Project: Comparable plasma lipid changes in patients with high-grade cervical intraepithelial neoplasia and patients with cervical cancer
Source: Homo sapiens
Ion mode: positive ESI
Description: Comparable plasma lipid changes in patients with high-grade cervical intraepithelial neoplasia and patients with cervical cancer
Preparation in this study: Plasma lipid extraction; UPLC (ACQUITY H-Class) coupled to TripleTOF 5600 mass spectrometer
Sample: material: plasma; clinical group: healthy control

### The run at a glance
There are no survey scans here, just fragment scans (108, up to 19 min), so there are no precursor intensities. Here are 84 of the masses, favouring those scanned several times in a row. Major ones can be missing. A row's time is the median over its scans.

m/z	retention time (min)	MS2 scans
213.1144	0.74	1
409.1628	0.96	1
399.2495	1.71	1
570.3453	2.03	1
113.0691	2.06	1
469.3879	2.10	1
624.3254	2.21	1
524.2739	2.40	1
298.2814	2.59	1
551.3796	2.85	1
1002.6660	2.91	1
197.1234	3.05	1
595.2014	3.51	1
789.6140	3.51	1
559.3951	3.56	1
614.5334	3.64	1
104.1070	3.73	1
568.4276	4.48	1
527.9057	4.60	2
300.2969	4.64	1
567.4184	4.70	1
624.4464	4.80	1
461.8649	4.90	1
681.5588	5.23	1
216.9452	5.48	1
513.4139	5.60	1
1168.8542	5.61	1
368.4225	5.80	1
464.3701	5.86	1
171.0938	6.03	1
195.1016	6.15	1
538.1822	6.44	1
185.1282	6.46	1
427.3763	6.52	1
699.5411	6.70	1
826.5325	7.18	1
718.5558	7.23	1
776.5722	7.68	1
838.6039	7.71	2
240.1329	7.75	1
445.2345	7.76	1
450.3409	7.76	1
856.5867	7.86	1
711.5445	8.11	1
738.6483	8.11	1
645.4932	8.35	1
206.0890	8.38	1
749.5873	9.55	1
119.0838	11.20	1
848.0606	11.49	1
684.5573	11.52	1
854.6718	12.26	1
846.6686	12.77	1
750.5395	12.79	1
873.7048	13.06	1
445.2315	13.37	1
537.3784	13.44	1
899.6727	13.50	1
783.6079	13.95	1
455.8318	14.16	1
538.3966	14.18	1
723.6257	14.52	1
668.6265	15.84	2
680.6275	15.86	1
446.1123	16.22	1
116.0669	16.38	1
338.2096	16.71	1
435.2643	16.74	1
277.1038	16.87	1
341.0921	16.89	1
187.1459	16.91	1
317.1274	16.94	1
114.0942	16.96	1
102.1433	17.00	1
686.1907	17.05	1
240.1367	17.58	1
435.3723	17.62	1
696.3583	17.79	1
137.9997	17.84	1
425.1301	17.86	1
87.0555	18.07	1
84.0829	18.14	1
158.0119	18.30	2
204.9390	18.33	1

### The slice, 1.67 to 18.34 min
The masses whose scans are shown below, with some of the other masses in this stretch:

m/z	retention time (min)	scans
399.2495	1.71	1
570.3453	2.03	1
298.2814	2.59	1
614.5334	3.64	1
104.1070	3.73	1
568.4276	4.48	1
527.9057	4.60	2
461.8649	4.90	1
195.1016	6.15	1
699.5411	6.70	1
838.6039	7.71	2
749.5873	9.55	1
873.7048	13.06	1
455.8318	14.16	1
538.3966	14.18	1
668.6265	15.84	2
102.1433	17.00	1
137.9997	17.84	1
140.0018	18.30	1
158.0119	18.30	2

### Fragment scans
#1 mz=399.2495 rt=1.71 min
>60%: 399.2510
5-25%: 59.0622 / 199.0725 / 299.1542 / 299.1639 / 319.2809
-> Ion formula probably C18H40O7P+.

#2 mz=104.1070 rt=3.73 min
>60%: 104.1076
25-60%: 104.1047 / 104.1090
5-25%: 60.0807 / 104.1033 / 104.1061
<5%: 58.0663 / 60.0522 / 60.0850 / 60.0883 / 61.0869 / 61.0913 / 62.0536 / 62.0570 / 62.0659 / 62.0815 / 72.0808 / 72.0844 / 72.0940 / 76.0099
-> Ion formula probably C5H14NO+.

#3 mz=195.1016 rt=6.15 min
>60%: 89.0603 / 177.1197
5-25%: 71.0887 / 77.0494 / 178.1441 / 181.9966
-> Ion formula probably C11H15O3+.

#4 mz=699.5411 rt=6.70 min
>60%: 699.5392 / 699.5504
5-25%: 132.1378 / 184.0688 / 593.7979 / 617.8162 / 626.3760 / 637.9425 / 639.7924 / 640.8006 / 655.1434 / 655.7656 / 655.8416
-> Ion formula probably C39H76N2O6P+.

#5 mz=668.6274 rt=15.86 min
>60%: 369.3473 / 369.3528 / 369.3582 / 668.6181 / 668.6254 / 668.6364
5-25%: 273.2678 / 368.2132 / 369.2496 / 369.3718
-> Ion formula probably C45H82NO2+. A better scan would help confirm this. Confidence 0.86.
Peak formulas, by exact mass:
  369.3528 C27H45+
  369.3718 C24H49O2+
  668.6364 C45H82NO2+ (precursor)

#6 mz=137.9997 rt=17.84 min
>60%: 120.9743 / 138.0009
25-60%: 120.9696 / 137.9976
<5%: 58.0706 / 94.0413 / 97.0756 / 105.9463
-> Likely inorganic or metal-containing ion. Confidence 0.65.

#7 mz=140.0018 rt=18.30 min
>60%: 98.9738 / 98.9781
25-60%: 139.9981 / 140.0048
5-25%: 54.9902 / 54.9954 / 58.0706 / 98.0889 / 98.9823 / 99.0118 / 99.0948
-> Likely inorganic or metal-containing ion. Confidence 0.65.

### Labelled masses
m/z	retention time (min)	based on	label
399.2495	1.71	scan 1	tentatively C18H40O7P+
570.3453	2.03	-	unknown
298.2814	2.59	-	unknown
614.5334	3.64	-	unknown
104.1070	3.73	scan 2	tentatively C5H14NO+
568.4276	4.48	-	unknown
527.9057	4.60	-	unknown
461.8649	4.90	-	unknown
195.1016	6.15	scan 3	tentatively C11H15O3+
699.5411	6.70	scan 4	tentatively C39H76N2O6P+
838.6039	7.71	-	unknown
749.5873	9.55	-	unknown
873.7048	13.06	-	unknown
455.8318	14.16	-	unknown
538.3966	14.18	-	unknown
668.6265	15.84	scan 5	tentatively C45H82NO2+
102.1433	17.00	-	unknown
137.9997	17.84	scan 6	probably an inorganic or metal-containing ion
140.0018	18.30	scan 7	probably an inorganic or metal-containing ion
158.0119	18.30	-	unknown